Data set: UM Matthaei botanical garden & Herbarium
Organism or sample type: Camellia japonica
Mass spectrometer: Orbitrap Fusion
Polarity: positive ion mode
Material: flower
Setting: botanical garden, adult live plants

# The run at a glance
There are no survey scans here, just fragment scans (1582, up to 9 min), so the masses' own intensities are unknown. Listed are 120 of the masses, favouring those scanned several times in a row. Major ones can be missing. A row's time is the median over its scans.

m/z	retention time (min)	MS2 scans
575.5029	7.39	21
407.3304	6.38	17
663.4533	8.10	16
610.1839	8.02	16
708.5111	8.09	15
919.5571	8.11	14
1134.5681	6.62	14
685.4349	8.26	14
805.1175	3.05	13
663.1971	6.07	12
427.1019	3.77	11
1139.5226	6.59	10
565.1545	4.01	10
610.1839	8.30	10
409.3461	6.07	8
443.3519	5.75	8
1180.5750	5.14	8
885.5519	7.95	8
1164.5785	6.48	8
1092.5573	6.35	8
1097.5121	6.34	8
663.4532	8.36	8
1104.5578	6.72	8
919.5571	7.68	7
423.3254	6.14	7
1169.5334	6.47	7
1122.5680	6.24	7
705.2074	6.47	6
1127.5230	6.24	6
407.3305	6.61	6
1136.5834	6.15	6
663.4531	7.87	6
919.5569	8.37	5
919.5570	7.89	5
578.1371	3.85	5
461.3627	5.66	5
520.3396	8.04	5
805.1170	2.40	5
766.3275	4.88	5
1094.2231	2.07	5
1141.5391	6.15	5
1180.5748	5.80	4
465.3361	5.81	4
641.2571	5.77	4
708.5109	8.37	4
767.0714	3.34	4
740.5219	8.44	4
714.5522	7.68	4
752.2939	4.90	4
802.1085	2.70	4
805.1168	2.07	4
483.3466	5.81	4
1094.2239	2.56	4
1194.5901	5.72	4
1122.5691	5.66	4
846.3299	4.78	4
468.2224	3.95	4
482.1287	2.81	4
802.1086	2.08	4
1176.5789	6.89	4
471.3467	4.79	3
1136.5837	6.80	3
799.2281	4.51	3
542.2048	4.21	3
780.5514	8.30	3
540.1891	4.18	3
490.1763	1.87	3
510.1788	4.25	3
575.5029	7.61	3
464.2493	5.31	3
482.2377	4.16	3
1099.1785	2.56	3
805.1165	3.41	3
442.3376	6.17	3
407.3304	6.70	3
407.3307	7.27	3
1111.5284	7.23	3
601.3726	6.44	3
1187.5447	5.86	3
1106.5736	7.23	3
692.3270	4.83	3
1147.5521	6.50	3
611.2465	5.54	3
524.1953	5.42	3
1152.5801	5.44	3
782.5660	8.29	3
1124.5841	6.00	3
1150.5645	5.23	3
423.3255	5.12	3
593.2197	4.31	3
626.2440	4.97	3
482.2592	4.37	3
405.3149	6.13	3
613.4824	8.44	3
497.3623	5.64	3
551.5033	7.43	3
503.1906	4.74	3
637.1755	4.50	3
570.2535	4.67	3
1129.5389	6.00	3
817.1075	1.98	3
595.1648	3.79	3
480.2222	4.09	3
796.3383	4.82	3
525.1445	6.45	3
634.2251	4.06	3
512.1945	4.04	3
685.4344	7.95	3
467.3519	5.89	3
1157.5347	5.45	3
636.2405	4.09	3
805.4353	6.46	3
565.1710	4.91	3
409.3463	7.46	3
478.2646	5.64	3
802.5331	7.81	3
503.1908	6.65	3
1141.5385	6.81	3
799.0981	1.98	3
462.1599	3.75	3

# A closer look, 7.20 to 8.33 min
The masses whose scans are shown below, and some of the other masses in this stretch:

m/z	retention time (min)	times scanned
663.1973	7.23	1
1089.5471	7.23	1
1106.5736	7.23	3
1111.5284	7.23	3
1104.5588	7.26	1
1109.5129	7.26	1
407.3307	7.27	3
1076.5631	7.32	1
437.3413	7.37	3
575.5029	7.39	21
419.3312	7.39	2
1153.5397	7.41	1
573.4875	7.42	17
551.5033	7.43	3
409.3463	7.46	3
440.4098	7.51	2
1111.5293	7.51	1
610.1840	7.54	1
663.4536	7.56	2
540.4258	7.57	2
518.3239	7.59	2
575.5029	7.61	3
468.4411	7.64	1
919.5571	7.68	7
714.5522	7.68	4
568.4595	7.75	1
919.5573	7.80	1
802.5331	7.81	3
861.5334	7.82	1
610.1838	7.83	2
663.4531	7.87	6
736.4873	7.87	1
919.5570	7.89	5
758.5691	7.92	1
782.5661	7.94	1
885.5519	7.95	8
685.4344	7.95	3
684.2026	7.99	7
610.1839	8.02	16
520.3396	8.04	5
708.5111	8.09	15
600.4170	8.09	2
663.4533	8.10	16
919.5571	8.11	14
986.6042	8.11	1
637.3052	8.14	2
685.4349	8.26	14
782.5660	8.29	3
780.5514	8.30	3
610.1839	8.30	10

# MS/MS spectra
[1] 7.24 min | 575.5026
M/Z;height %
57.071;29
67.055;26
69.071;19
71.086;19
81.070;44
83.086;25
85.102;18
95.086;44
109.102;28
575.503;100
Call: Likely formula C37H68O5 ([M+H-H2O]+, ion C37H67O4+).
Peaks: 575.503 = C37H67O4+ (precursor) | 109.102 = C8H13+ | 95.086 = C7H11+ | 85.102 = C6H13+ | 83.086 = C6H11+ | 81.070 = C6H9+ | 71.086 = C5H11+ | 69.071 = C5H9+ | 67.055 = C5H7+ | 57.071 = C4H9+

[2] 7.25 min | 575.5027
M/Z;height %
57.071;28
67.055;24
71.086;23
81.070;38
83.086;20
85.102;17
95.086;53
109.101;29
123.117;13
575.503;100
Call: Likely formula C37H68O5 ([M+H-H2O]+, ion C37H67O4+).
Peaks: 575.503 = C37H67O4+ (precursor) | 123.117 = C9H15+ | 109.101 = C8H13+ | 95.086 = C7H11+ | 85.102 = C6H13+ | 83.086 = C6H11+ | 81.070 = C6H9+ | 71.086 = C5H11+ | 67.055 = C5H7+ | 57.071 = C4H9+

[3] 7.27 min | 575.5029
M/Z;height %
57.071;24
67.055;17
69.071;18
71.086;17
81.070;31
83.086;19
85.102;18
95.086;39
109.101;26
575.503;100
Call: Likely formula C37H68O5 ([M+H-H2O]+, ion C37H67O4+). Likely class: Glycerolipids.
Peaks: 575.503 = C37H67O4+ (precursor) | 109.101 = C8H13+ | 95.086 = C7H11+ | 85.102 = C6H13+ | 83.086 = C6H11+ | 81.070 = C6H9+ | 71.086 = C5H11+ | 69.071 = C5H9+ | 67.055 = C5H7+ | 57.071 = C4H9+

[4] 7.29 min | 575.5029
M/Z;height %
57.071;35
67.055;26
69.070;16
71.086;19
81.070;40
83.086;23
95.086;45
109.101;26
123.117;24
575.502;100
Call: Likely formula C37H68O5 ([M+H-H2O]+, ion C37H67O4+). Likely class: Glycerolipids.
Peaks: 575.502 = C37H67O4+ (precursor) | 123.117 = C9H15+ | 109.101 = C8H13+ | 95.086 = C7H11+ | 83.086 = C6H11+ | 81.070 = C6H9+ | 71.086 = C5H11+ | 69.070 = C5H9+ | 67.055 = C5H7+ | 57.071 = C4H9+

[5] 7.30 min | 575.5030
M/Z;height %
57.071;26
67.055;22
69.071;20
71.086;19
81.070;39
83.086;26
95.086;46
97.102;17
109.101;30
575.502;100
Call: Likely formula C37H68O5 ([M+H-H2O]+, ion C37H67O4+).
Peaks: 575.502 = C37H67O4+ (precursor) | 109.101 = C8H13+ | 97.102 = C7H13+ | 95.086 = C7H11+ | 83.086 = C6H11+ | 81.070 = C6H9+ | 71.086 = C5H11+ | 69.071 = C5H9+ | 67.055 = C5H7+ | 57.071 = C4H9+

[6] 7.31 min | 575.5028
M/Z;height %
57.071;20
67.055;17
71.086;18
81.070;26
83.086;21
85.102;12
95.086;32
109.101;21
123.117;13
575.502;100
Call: Likely formula C37H68O5 ([M+H-H2O]+, ion C37H67O4+).
Peaks: 575.502 = C37H67O4+ (precursor) | 123.117 = C9H15+ | 109.101 = C8H13+ | 95.086 = C7H11+ | 85.102 = C6H13+ | 83.086 = C6H11+ | 81.070 = C6H9+ | 71.086 = C5H11+ | 67.055 = C5H7+ | 57.071 = C4H9+

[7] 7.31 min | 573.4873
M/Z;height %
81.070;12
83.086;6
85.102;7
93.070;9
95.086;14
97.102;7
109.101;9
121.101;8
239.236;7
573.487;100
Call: Ion formula C37H65O4+; adduct and structure open. Likely class: Glycerolipids. A better scan would help confirm this.
Peaks: 573.487 = C37H65O4+ (precursor) | 239.236 = C16H31O+ | 121.101 = C9H13+ | 109.101 = C8H13+ | 97.102 = C7H13+ | 95.086 = C7H11+ | 93.070 = C7H9+ | 85.102 = C6H13+ | 83.086 = C6H11+ | 81.070 = C6H9+

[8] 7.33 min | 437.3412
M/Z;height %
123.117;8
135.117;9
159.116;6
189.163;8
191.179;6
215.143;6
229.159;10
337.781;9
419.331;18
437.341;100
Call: Ion formula C30H45O2+; adduct and structure open. Likely class: Prenol lipids.
Peaks: 437.341 = C30H45O2+ (precursor) | 419.331 = C30H43O+ loss of H2O | 229.159 = C16H21O+ | 215.143 = C15H19O+ | 191.179 = C14H23+ | 189.163 = C14H21+ | 159.116 = C12H15+ | 135.117 = C10H15+ | 123.117 = C9H15+

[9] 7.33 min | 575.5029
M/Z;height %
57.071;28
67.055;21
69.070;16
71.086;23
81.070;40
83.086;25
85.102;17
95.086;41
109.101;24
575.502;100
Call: Likely formula C37H68O5 ([M+H-H2O]+, ion C37H67O4+). Likely class: Glycerolipids.
Peaks: 575.502 = C37H67O4+ (precursor) | 109.101 = C8H13+ | 95.086 = C7H11+ | 85.102 = C6H13+ | 83.086 = C6H11+ | 81.070 = C6H9+ | 71.086 = C5H11+ | 69.070 = C5H9+ | 67.055 = C5H7+ | 57.071 = C4H9+

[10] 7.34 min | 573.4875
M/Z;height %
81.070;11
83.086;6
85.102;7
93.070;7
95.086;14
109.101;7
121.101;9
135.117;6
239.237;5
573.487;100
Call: Best ion formula, uncertain: C37H65O4+.
Peaks: 573.487 = C37H65O4+ (precursor) | 239.237 = C16H31O+ | 135.117 = C10H15+ | 121.101 = C9H13+ | 109.101 = C8H13+ | 95.086 = C7H11+ | 93.070 = C7H9+ | 85.102 = C6H13+ | 83.086 = C6H11+ | 81.070 = C6H9+

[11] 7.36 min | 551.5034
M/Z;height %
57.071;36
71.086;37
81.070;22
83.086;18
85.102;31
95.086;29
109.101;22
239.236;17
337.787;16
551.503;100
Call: Best ion formula, uncertain: C35H67O4+.
Peaks: 551.503 = C35H67O4+ (precursor) | 239.236 = C16H31O+ | 109.101 = C8H13+ | 95.086 = C7H11+ | 85.102 = C6H13+ | 83.086 = C6H11+ | 81.070 = C6H9+ | 71.086 = C5H11+ | 57.071 = C4H9+

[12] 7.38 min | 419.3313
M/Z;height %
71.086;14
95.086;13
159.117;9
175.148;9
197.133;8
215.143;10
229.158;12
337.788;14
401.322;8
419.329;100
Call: Best ion formula, uncertain: C30H43O+. Another ion of the same compound would help confirm this.
Peaks: 419.329 = C30H43O+ (precursor) | 229.158 = C16H21O+ | 215.143 = C15H19O+ | 197.133 = C15H17+ | 175.148 = C13H19+ | 159.117 = C12H15+ | 95.086 = C7H11+ | 71.086 = C5H11+

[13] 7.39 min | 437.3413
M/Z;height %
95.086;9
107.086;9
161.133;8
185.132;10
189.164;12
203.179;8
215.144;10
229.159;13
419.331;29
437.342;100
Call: Ion formula C30H45O2+; adduct and structure open. Likely class: Prenol lipids.
Peaks: 437.342 = C30H45O2+ (precursor) | 419.331 = C30H43O+ loss of H2O | 229.159 = C16H21O+ | 215.144 = C15H19O+ | 203.179 = C15H23+ | 189.164 = C14H21+ | 185.132 = C14H17+ | 161.133 = C12H17+ | 107.086 = C8H11+ | 95.086 = C7H11+

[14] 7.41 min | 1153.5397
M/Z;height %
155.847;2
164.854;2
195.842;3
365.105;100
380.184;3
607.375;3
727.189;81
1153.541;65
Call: [M+Na]+ of C55H86O24; probably Escin, CC=C(C)C(=O)OC1C(OC(C)=O)C2(CO)C(O)CC3(C)C(=CCC4C5(C)CCC(OC6OC(C(=O)O)C(OC7OC(CO)C(O)C(O)C7O)C(O)C6OC6OC(CO)C(O)C(O)C6O)C(C)(CO)C5CCC43C)C2CC1(C)C or a near isomer.
Structure candidates for C55H86O24 [M+Na]+, most likely first: Escin, CC=C(C)C(=O)OC1C(OC(C)=O)C2(CO)C(O)CC3(C)C(=CCC4C5(C)CCC(OC6OC(C(=O)O)C(OC7OC(CO)C(O)C(O)C7O)C(O)C6OC6OC(CO)C(O)C(O)C6O)C(C)(CO)C5CCC43C)C2CC1(C)C, p=0.37 | isoescin Ib, CC=C(C)C(=O)OC1C(O)C2(COC(C)=O)C(O)CC3(C)C(=CCC4C5(C)CCC(OC6OC(C(=O)O)C(OC7OC(CO)C(O)C(O)C7O)C(O)C6OC6OC(CO)C(O)C(O)C6O)C(C)(CO)C5CCC43C)C2CC1(C)C, p=0.05 | escin IVc, CC=C(C)C(=O)OC1C(O)C(C)(C)CC2C3=CCC4C5(C)CCC(OC6OC(C(=O)O)C(OC7OC(CO)C(O)C(O)C7O)C(O)C6OC6OC(CO)C(O)C(O)C6O)C(C)(CO)C5CCC4(C)C3(C)CC(O)C21COC(C)=O, p=0.03 | CC=C(C)C(=O)OC1C(OC(C)=O)C2(CO)C(O)CC3(C)C(=CCC4C5(C)CCC(OC6OC(C(=O)O)C(OC7OC(CO)C(O)C(O)C7OC7OC(CO)C(O)C(O)C7O)C(O)C6O)C(C)(CO)C5CCC43C)C2CC1(C)C, p=0.03 | something else, p=0.52
Peaks: 1153.541 = C55H86NaO24+ (precursor) | 727.189 = C26H40NaO22+ | 365.105 = C12H22NaO11+

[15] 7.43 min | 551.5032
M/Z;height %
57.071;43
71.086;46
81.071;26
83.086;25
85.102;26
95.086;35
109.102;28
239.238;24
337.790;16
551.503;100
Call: Best ion formula, uncertain: C35H67O4+.
Peaks: 551.503 = C35H67O4+ (precursor) | 239.238 = C16H31O+ | 109.102 = C8H13+ | 95.086 = C7H11+ | 85.102 = C6H13+ | 83.086 = C6H11+ | 81.071 = C6H9+ | 71.086 = C5H11+ | 57.071 = C4H9+

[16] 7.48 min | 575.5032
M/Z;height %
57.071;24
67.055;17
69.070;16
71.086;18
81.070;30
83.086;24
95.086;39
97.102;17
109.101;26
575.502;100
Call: Likely formula C37H68O5 ([M+H-H2O]+, ion C37H67O4+).
Peaks: 575.502 = C37H67O4+ (precursor) | 109.101 = C8H13+ | 97.102 = C7H13+ | 95.086 = C7H11+ | 83.086 = C6H11+ | 81.070 = C6H9+ | 71.086 = C5H11+ | 69.070 = C5H9+ | 67.055 = C5H7+ | 57.071 = C4H9+

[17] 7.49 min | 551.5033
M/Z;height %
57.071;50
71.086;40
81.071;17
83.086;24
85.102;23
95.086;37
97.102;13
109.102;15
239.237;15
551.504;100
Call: Best ion formula, uncertain: C35H67O4+.
Peaks: 551.504 = C35H67O4+ (precursor) | 239.237 = C16H31O+ | 109.102 = C8H13+ | 97.102 = C7H13+ | 95.086 = C7H11+ | 85.102 = C6H13+ | 83.086 = C6H11+ | 81.071 = C6H9+ | 71.086 = C5H11+ | 57.071 = C4H9+

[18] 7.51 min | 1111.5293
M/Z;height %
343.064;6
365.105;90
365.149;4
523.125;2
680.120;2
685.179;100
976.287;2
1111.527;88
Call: Best ion formula, uncertain: C53H84NaO23+.
Structure candidates for C53H84O23 [M+Na]+, most likely first: Kalopanax-Saponin F, CC1(C)CCC2(C(=O)OC3OC(CO)C(O)C(O)C3O)CCC3(C)C(=CCC4C5(C)CCC(OC6OC(C(=O)O)C(O)C(OC7OC(CO)C(O)C(O)C7O)C6OC6OCC(O)C(O)C6O)C(C)(C)C5CCC43C)C2C1, p=0.06 | Stipuleanoside r2, CC1(C)CCC2(C(=O)OC3OC(CO)C(O)C(O)C3O)CCC3(C)C(=CCC4C5(C)CCC(OC6OC(C(=O)O)C(OC7OC(CO)C(O)C7O)C(OC7OC(CO)C(O)C(O)C7O)C6O)C(C)(C)C5CCC43C)C2C1, p=0.05 | CC1(C)CCC2(C(=O)OC3OC(CO)C(O)C(O)C3O)CCC3(C)C(=CCC4C5(C)CCC(OC6OC(C(=O)O)C(O)C(OC7OCC(O)C(O)C7O)C6OC6OC(CO)C(O)C(O)C6O)C(C)(C)C5CCC43C)C2C1, p=0.04 | something else, p=0.85
Peaks: 1111.527 = C53H84NaO23+ (precursor) | 685.179 = C24H38NaO21+ | 365.105 = C12H22NaO11+ | 343.064 = C12H16NaO10+

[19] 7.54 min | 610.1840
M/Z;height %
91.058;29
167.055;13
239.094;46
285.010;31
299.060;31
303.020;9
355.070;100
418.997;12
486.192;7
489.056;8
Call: Reads as siloxane background ion.

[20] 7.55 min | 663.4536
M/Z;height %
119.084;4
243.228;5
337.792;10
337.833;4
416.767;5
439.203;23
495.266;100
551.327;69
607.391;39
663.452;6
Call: [M+H]+ of C42H63O4P, probably Tris(2,4-di-tert-butylphenyl)phosphate, CC(C)(C)c1ccc(OP(=O)(Oc2ccc(C(C)(C)C)cc2C(C)(C)C)Oc2ccc(C(C)(C)C)cc2C(C)(C)C)c(C(C)(C)C)c1. Likely class: Organic phosphoric acids and derivatives.
Structure candidates for C42H63O4P [M+H]+, most likely first: Tris(2,4-di-tert-butylphenyl)phosphate, CC(C)(C)c1ccc(OP(=O)(Oc2ccc(C(C)(C)C)cc2C(C)(C)C)Oc2ccc(C(C)(C)C)cc2C(C)(C)C)c(C(C)(C)C)c1, p=0.79 | tris(3,5-ditert-butylphenyl) phosphate, CC(C)(C)c1cc(OP(=O)(Oc2cc(C(C)(C)C)cc(C(C)(C)C)c2)Oc2cc(C(C)(C)C)cc(C(C)(C)C)c2)cc(C(C)(C)C)c1, p=0.04 | something else, p=0.17
Peaks: 663.452 = C42H64O4P+ (precursor) | 607.391 = C38H56O4P+ loss of C4H8 | 551.327 = C34H48O4P+ | 495.266 = C30H40O4P+ | 439.203 = C26H32O4P+

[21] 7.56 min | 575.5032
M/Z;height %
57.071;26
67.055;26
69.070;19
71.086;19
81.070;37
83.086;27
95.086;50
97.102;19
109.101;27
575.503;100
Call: Likely formula C37H68O5 ([M+H-H2O]+, ion C37H67O4+).
Peaks: 575.503 = C37H67O4+ (precursor) | 109.101 = C8H13+ | 97.102 = C7H13+ | 95.086 = C7H11+ | 83.086 = C6H11+ | 81.070 = C6H9+ | 71.086 = C5H11+ | 69.070 = C5H9+ | 67.055 = C5H7+ | 57.071 = C4H9+

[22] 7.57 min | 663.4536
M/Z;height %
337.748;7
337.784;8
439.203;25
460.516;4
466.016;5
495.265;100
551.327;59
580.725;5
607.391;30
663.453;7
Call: [M+H]+ of C42H63O4P, probably Tris(2,4-di-tert-butylphenyl)phosphate, CC(C)(C)c1ccc(OP(=O)(Oc2ccc(C(C)(C)C)cc2C(C)(C)C)Oc2ccc(C(C)(C)C)cc2C(C)(C)C)c(C(C)(C)C)c1.
Structure candidates for C42H63O4P [M+H]+, most likely first: Tris(2,4-di-tert-butylphenyl)phosphate, CC(C)(C)c1ccc(OP(=O)(Oc2ccc(C(C)(C)C)cc2C(C)(C)C)Oc2ccc(C(C)(C)C)cc2C(C)(C)C)c(C(C)(C)C)c1, p=0.78 | tris(3,5-ditert-butylphenyl) phosphate, CC(C)(C)c1cc(OP(=O)(Oc2cc(C(C)(C)C)cc(C(C)(C)C)c2)Oc2cc(C(C)(C)C)cc(C(C)(C)C)c2)cc(C(C)(C)C)c1, p=0.04 | something else, p=0.18
Peaks: 663.453 = C42H64O4P+ (precursor) | 607.391 = C38H56O4P+ loss of C4H8 | 551.327 = C34H48O4P+ | 495.265 = C30H40O4P+ | 439.203 = C26H32O4P+

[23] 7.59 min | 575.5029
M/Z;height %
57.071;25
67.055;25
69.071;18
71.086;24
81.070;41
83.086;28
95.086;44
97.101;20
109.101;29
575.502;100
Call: Likely formula C37H68O5 ([M+H-H2O]+, ion C37H67O4+).
Peaks: 575.502 = C37H67O4+ (precursor) | 109.101 = C8H13+ | 97.101 = C7H13+ | 95.086 = C7H11+ | 83.086 = C6H11+ | 81.070 = C6H9+ | 71.086 = C5H11+ | 69.071 = C5H9+ | 67.055 = C5H7+ | 57.071 = C4H9+

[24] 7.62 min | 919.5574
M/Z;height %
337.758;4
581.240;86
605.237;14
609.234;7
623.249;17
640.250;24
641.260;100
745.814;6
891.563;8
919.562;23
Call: Likely formula C55H74N4O8 ([M+H]+, ion C55H75N4O8+). Likely class: Tetrapyrroles and derivatives.
Structure candidates for C55H74N4O8 [M+H]+, most likely first: CCC1=C(C=O)c2cc3[nH]c(cc4nc(c5c6[nH]c(cc1n2)c(C)c6C(=O)C5C(=O)OC)C(CCC(=O)OCC=C(C)CCCC(C)CCCC(C)CCCC(C)C)C4C)c(C)c3C(O)CO (in silico), p=0.12 | CCC1=C(C)C2=CC3=NC(=C(C)C3=C(C)O)C=C3NC(=C4C5=NC(=CC1=N2)C(C)=C5C(=O)OC4(O)C(=O)OC)C(CCC(=O)OCC=C(C)CCCC(C)CCCC(C)CCCC(C)C)C3C, p=0.06 | something else, p=0.82
Peaks: 919.562 = C55H75N4O8+ (precursor) | 891.563 = C54H75N4O7+ loss of CO | 641.260 = C35H37N4O8+ | 623.249 = C35H35N4O7+ | 609.234 = C34H33N4O7+ | 581.240 = C33H33N4O6+

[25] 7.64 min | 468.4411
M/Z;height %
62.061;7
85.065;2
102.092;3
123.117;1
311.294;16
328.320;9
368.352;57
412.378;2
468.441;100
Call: [M+H]+ of C29H57NO3; probably CCCCCCCCCCCCCCCCCC(=O)OCCN1C(C)(C)CC(O)CC1(C)C or a near isomer.
Peaks: 468.441 = C29H58NO3+ (precursor) | 368.352 = C23H46NO2+ | 328.320 = C20H42NO2+ | 311.294 = C20H39O2+ | 102.092 = C5H12NO+ | 85.065 = C5H9O+ | 62.061 = C2H8NO+

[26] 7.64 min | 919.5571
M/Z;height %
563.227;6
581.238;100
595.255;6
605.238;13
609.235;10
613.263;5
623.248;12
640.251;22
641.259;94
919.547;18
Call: Likely formula C55H74N4O8 ([M+H]+, ion C55H75N4O8+). Likely class: Tetrapyrroles and derivatives.
Structure candidates for C55H74N4O8 [M+H]+, most likely first: CCC1=C(C=O)c2cc3[nH]c(cc4nc(c5c6[nH]c(cc1n2)c(C)c6C(=O)C5C(=O)OC)C(CCC(=O)OCC=C(C)CCCC(C)CCCC(C)CCCC(C)C)C4C)c(C)c3C(O)CO (in silico), p=0.12 | CCC1=C(C)C2=CC3=NC(=C(C)C3=C(C)O)C=C3NC(=C4C5=NC(=CC1=N2)C(C)=C5C(=O)OC4(O)C(=O)OC)C(CCC(=O)OCC=C(C)CCCC(C)CCCC(C)CCCC(C)C)C3C, p=0.06 | something else, p=0.82
Peaks: 641.259 = C35H37N4O8+ | 640.251 = C35H36N4O8+• | 609.235 = C34H33N4O7+ | 605.238 = C35H33N4O6+ | 595.255 = C34H35N4O6+ | 581.238 = C33H33N4O6+

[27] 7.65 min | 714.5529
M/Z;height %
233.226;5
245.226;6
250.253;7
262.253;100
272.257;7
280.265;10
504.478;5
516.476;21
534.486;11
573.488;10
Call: Tentatively the lipid HexCer 34:2;O3 (C40H75NO9, [M+H]+).
Peaks: 573.488 = C37H65O4+ | 504.478 = C33H62NO2+ | 262.253 = C18H32N+ | 250.253 = C17H32N+ | 245.226 = C18H29+ | 233.226 = C17H29+

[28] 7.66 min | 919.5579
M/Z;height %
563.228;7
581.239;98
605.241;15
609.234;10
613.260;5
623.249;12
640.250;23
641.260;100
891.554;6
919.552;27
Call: Likely formula C55H74N4O8 ([M+H]+, ion C55H75N4O8+). Likely class: Tetrapyrroles and derivatives.
Structure candidates for C55H74N4O8 [M+H]+, most likely first: CCC1=C(C=O)c2cc3[nH]c(cc4nc(c5c6[nH]c(cc1n2)c(C)c6C(=O)C5C(=O)OC)C(CCC(=O)OCC=C(C)CCCC(C)CCCC(C)CCCC(C)C)C4C)c(C)c3C(O)CO (in silico), p=0.12 | CCC1=C(C)C2=CC3=NC(=C(C)C3=C(C)O)C=C3NC(=C4C5=NC(=CC1=N2)C(C)=C5C(=O)OC4(O)C(=O)OC)C(CCC(=O)OCC=C(C)CCCC(C)CCCC(C)CCCC(C)C)C3C, p=0.06 | something else, p=0.82
Peaks: 919.552 = C55H75N4O8+ (precursor) | 641.260 = C35H37N4O8+ | 623.249 = C35H35N4O7+ | 609.234 = C34H33N4O7+ | 605.241 = C35H33N4O6+ | 581.239 = C33H33N4O6+ | 563.228 = C33H31N4O5+

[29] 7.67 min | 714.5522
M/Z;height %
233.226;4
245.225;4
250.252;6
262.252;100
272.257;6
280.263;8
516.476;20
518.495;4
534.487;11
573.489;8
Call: Tentatively the lipid HexCer 34:2;O3 (C40H75NO9, [M+H]+).
Peaks: 573.489 = C37H65O4+ | 534.487 = C34H64NO3+ | 518.495 = C34H64NO2+ | 516.476 = C34H62NO2+ | 262.252 = C18H32N+ | 233.226 = C17H29+

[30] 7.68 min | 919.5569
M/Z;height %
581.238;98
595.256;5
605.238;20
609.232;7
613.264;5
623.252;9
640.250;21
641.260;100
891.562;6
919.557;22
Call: Likely formula C55H74N4O8 ([M+H]+, ion C55H75N4O8+).
Structure candidates for C55H74N4O8 [M+H]+, most likely first: CCC1=C(C=O)c2cc3[nH]c(cc4nc(c5c6[nH]c(cc1n2)c(C)c6C(=O)C5C(=O)OC)C(CCC(=O)OCC=C(C)CCCC(C)CCCC(C)CCCC(C)C)C4C)c(C)c3C(O)CO (in silico), p=0.12 | CCC1=C(C)C2=CC3=NC(=C(C)C3=C(C)O)C=C3NC(=C4C5=NC(=CC1=N2)C(C)=C5C(=O)OC4(O)C(=O)OC)C(CCC(=O)OCC=C(C)CCCC(C)CCCC(C)CCCC(C)C)C3C, p=0.06 | something else, p=0.82
Peaks: 919.557 = C55H75N4O8+ (precursor) | 891.562 = C54H75N4O7+ loss of CO | 641.260 = C35H37N4O8+ | 613.264 = C34H37N4O7+ | 605.238 = C35H33N4O6+ | 595.256 = C34H35N4O6+ | 581.238 = C33H33N4O6+

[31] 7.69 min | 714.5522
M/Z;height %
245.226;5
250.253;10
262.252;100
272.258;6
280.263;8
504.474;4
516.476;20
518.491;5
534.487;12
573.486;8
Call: Tentatively the lipid HexCer 34:2;O3 (C40H75NO9, [M+H]+).
Peaks: 573.486 = C37H65O4+ | 534.487 = C34H64NO3+ | 516.476 = C34H62NO2+ | 280.263 = C18H34NO+ | 272.258 = C16H34NO2+ | 262.252 = C18H32N+ | 250.253 = C17H32N+ | 245.226 = C18H29+

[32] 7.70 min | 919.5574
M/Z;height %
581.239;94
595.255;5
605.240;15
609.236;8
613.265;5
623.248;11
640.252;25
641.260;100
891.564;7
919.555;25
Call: Likely formula C55H74N4O8 ([M+H]+, ion C55H75N4O8+). Likely class: Tetrapyrroles and derivatives.
Structure candidates for C55H74N4O8 [M+H]+, most likely first: CCC1=C(C=O)c2cc3[nH]c(cc4nc(c5c6[nH]c(cc1n2)c(C)c6C(=O)C5C(=O)OC)C(CCC(=O)OCC=C(C)CCCC(C)CCCC(C)CCCC(C)C)C4C)c(C)c3C(O)CO (in silico), p=0.12 | CCC1=C(C)C2=CC3=NC(=C(C)C3=C(C)O)C=C3NC(=C4C5=NC(=CC1=N2)C(C)=C5C(=O)OC4(O)C(=O)OC)C(CCC(=O)OCC=C(C)CCCC(C)CCCC(C)CCCC(C)C)C3C, p=0.06 | something else, p=0.82
Peaks: 919.555 = C55H75N4O8+ (precursor) | 891.564 = C54H75N4O7+ loss of CO | 641.260 = C35H37N4O8+ | 640.252 = C35H36N4O8+• | 613.265 = C34H37N4O7+ | 605.240 = C35H33N4O6+ | 595.255 = C34H35N4O6+ | 581.239 = C33H33N4O6+

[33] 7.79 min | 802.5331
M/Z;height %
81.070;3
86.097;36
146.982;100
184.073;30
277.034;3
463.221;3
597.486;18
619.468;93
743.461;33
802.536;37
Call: Lipid PC 36:5 (C44H78NO8P, [M+Na]+); chains and positions are not fixed.
Peaks: 802.536 = C44H78NNaO8P+ (precursor) | 743.461 = C41H69NaO8P+ loss of C3H9N | 146.982 = C2H5NaO4P+ | 86.097 = C5H12N+

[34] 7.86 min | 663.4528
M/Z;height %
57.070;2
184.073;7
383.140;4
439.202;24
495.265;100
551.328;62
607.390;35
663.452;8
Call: Tris(2,4-di-tert-butylphenyl)phosphate, C42H63O4P, [M+H]+, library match (level 2). SMILES CC(C)(C)c1cc(C(C)(C)C)ccc1OP(=O)(Oc1ccc(C(C)(C)C)cc1C(C)(C)C)Oc1ccc(C(C)(C)C)cc1C(C)(C)C. Class: Organic phosphoric acids and derivatives.
Peaks: 663.452 = C42H64O4P+ (precursor) | 607.390 = C38H56O4P+ loss of C4H8 | 551.328 = C34H48O4P+ | 495.265 = C30H40O4P+ | 439.202 = C26H32O4P+ | 383.140 = C22H24O4P+

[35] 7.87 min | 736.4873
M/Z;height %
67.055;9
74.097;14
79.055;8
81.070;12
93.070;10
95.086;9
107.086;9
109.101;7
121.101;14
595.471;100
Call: Ion formula C41H71NO8P+; adduct and structure open.
Peaks: 595.471 = C39H63O4+ | 121.101 = C9H13+ | 109.101 = C8H13+ | 107.086 = C8H11+ | 95.086 = C7H11+ | 93.070 = C7H9+ | 81.070 = C6H9+ | 79.055 = C6H7+ | 74.097 = C4H12N+ | 67.055 = C5H7+

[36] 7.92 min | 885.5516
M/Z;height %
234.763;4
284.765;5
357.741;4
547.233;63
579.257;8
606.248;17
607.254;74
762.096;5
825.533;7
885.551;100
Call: Tentatively Pheophytin-b, C=Cc1c(C)c2cc3nc(c4c5[nH]c(cc6nc(cc1[nH]2)C(C=O)=C6CC)c(C)c5C(=O)C4C(=O)OC)C(CCC(=O)OCC=C(C)CCCC(C)CCCC(C)CCCC(C)C)C3C or a related isomer (C55H72N4O6, [M+H]+). Likely class: Tetrapyrroles and derivatives.
Peaks: 885.551 = C55H73N4O6+ (precursor) | 825.533 = C53H69N4O4+ loss of C2H4O2 | 607.254 = C35H35N4O6+ | 606.248 = C35H34N4O6+• | 547.233 = C33H31N4O4+

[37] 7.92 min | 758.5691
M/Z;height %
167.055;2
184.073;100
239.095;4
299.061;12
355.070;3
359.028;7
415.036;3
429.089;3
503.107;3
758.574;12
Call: PC 34:2, C42H80NO8P, [M+H]+; phosphatidylcholine by its class-specific fragments.
Peaks: 758.574 = C42H81NO8P+ (precursor) | 184.073 = C5H15NO4P+

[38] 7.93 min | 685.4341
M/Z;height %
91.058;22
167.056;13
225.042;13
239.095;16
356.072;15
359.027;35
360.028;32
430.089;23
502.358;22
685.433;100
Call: Appears at about the same time as scan 34, and together they fit one molecule, C42H63O4P, as [M+H]+ there and [M+Na]+ here. Without that clue: Unassigned.

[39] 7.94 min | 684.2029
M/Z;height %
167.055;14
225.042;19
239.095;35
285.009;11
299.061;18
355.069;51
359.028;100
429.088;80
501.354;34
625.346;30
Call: Reads as siloxane background ion.

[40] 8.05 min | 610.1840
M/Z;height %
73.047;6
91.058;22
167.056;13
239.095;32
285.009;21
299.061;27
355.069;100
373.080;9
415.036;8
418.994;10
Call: Reads as siloxane background ion.

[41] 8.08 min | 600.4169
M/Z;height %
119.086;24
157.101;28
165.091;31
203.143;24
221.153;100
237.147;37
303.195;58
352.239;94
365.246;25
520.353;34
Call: Small ions: 119.086 C9H11+.

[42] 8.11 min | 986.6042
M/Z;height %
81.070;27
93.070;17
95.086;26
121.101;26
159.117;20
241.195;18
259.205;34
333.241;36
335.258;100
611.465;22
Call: Small ions: 159.117 C12H15+, 121.101 C9H13+, 95.086 C7H11+, 93.070 C7H9+, 81.070 C6H9+.

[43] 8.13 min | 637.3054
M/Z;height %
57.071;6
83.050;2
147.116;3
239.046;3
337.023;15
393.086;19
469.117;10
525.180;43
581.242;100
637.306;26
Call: Neutral losses: C4H8 to 581.242. Tentative formulas, best first: C28H46N4NaO11+, score 0.08.

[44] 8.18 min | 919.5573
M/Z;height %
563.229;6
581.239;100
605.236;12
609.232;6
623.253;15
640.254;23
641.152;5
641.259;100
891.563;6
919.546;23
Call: Likely formula C55H74N4O8 ([M+H]+, ion C55H75N4O8+). Likely class: Tetrapyrroles and derivatives.
Structure candidates for C55H74N4O8 [M+H]+, most likely first: CCC1=C(C=O)c2cc3[nH]c(cc4nc(c5c6[nH]c(cc1n2)c(C)c6C(=O)C5C(=O)OC)C(CCC(=O)OCC=C(C)CCCC(C)CCCC(C)CCCC(C)C)C4C)c(C)c3C(O)CO (in silico), p=0.12 | CCC1=C(C)C2=CC3=NC(=C(C)C3=C(C)O)C=C3NC(=C4C5=NC(=CC1=N2)C(C)=C5C(=O)OC4(O)C(=O)OC)C(CCC(=O)OCC=C(C)CCCC(C)CCCC(C)CCCC(C)C)C3C, p=0.06 | something else, p=0.82
Peaks: 891.563 = C54H75N4O7+ loss of CO | 641.259 = C35H37N4O8+ | 640.254 = C35H36N4O8+• | 623.253 = C37H37NO8+• | 581.239 = C33H33N4O6+ | 563.229 = C33H31N4O5+

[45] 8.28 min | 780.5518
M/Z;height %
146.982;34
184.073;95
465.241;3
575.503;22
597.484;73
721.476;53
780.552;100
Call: Ion formula C42H80NNaO8P+; adduct and structure open. Likely class: Glycerophospholipids.
Peaks: 780.552 = C42H80NNaO8P+ (precursor) | 721.476 = C39H71NaO8P+ loss of C3H9N | 146.982 = C2H5NaO4P+

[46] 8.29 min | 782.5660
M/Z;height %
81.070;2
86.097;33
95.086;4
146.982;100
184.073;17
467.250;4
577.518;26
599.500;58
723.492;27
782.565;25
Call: Lipid PC 34:1 (C42H82NO8P, [M+Na]+); chains and positions are not fixed.
Peaks: 782.565 = C42H82NNaO8P+ (precursor) | 723.492 = C39H73NaO8P+ loss of C3H9N | 599.500 = C37H68NaO4+ | 146.982 = C2H5NaO4P+ | 86.097 = C5H12N+

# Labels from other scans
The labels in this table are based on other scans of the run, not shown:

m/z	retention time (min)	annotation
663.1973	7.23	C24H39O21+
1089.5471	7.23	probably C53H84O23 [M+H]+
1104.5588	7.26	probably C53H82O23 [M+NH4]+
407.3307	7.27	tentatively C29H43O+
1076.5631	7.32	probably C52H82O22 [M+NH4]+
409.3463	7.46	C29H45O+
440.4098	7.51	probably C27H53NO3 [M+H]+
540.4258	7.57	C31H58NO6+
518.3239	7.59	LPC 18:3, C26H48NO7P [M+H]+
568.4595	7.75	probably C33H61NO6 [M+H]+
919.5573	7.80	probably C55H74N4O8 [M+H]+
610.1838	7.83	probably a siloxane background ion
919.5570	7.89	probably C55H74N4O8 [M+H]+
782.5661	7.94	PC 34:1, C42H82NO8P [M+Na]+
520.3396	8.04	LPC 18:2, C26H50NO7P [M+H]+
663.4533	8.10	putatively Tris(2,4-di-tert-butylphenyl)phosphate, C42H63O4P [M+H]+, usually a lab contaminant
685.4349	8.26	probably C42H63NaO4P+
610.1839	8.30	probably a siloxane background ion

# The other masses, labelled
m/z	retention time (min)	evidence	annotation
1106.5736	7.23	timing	probably [M+NH4]+ of the molecule that gives 1089.5471 (C53H84O23)
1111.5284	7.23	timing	probably [M+Na]+ of the molecule that gives 1089.5471 (C53H84O23)
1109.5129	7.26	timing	probably [M+Na]+ of the molecule that gives 1104.5588 (C53H82O23)
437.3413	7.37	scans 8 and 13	C30H45O2+
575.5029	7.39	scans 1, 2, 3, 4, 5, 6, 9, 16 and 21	probably C37H68O5 [M+H-H2O]+
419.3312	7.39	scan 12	tentatively C30H43O+
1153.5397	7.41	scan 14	likely Escin or an isomer, C55H86O24 [M+Na]+
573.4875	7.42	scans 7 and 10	probably C37H65O4+
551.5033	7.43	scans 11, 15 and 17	tentatively C35H67O4+
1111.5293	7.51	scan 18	tentatively C53H84NaO23+
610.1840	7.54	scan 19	probably a siloxane background ion
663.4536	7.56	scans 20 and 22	likely Tris(2,4-di-tert-butylphenyl)phosphate, C42H63O4P [M+H]+, usually a lab contaminant
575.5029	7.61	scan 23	probably C37H68O5 [M+H-H2O]+
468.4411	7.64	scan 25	likely CCCCCCCCCCCCCCCCCC(=O)OCCN1C(C)(C)CC(O)CC1(C)C or an isomer, C29H57NO3 [M+H]+, usually a lab contaminant
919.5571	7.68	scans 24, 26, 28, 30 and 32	probably C55H74N4O8 [M+H]+
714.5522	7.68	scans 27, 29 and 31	tentatively HexCer 34:2;O3, C40H75NO9 [M+H]+
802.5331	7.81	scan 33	PC 36:5, C44H78NO8P [M+Na]+
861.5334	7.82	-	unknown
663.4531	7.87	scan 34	putatively Tris(2,4-di-tert-butylphenyl)phosphate, C42H63O4P [M+H]+, usually a lab contaminant
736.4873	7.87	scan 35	C41H71NO8P+
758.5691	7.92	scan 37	PC 34:2, C42H80NO8P [M+H]+
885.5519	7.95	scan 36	tentatively Pheophytin-b or an isomer, C55H72N4O6 [M+H]+
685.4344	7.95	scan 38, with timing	probably [M+Na]+ of the molecule that gives 663.4531 (putatively Tris(2,4-di-tert-butylphenyl)phosphate), usually a lab contaminant
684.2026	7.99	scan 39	probably a siloxane background ion
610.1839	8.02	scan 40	probably a siloxane background ion
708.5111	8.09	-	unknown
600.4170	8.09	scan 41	unknown
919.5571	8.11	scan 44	probably C55H74N4O8 [M+H]+
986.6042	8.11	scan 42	unknown
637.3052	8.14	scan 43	unknown
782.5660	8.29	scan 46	PC 34:1, C42H82NO8P [M+Na]+
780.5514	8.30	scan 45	C42H80NNaO8P+

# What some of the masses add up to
- At 7.23 min, 3 masses probably come from one molecule, C53H84O23: 1089.5471 [M+H]+, 1111.5284 [M+Na]+ and 1106.5736 [M+NH4]+.
- At 7.26 min, 2 masses probably come from one molecule, C53H82O23: 1104.5588 [M+NH4]+ and 1109.5129 [M+Na]+.
- At 7.87 min, 2 masses probably come from one molecule, putatively Tris(2,4-di-tert-butylphenyl)phosphate (C42H63O4P), usually a lab contaminant: 663.4531 [M+H]+ and 685.4344 [M+Na]+.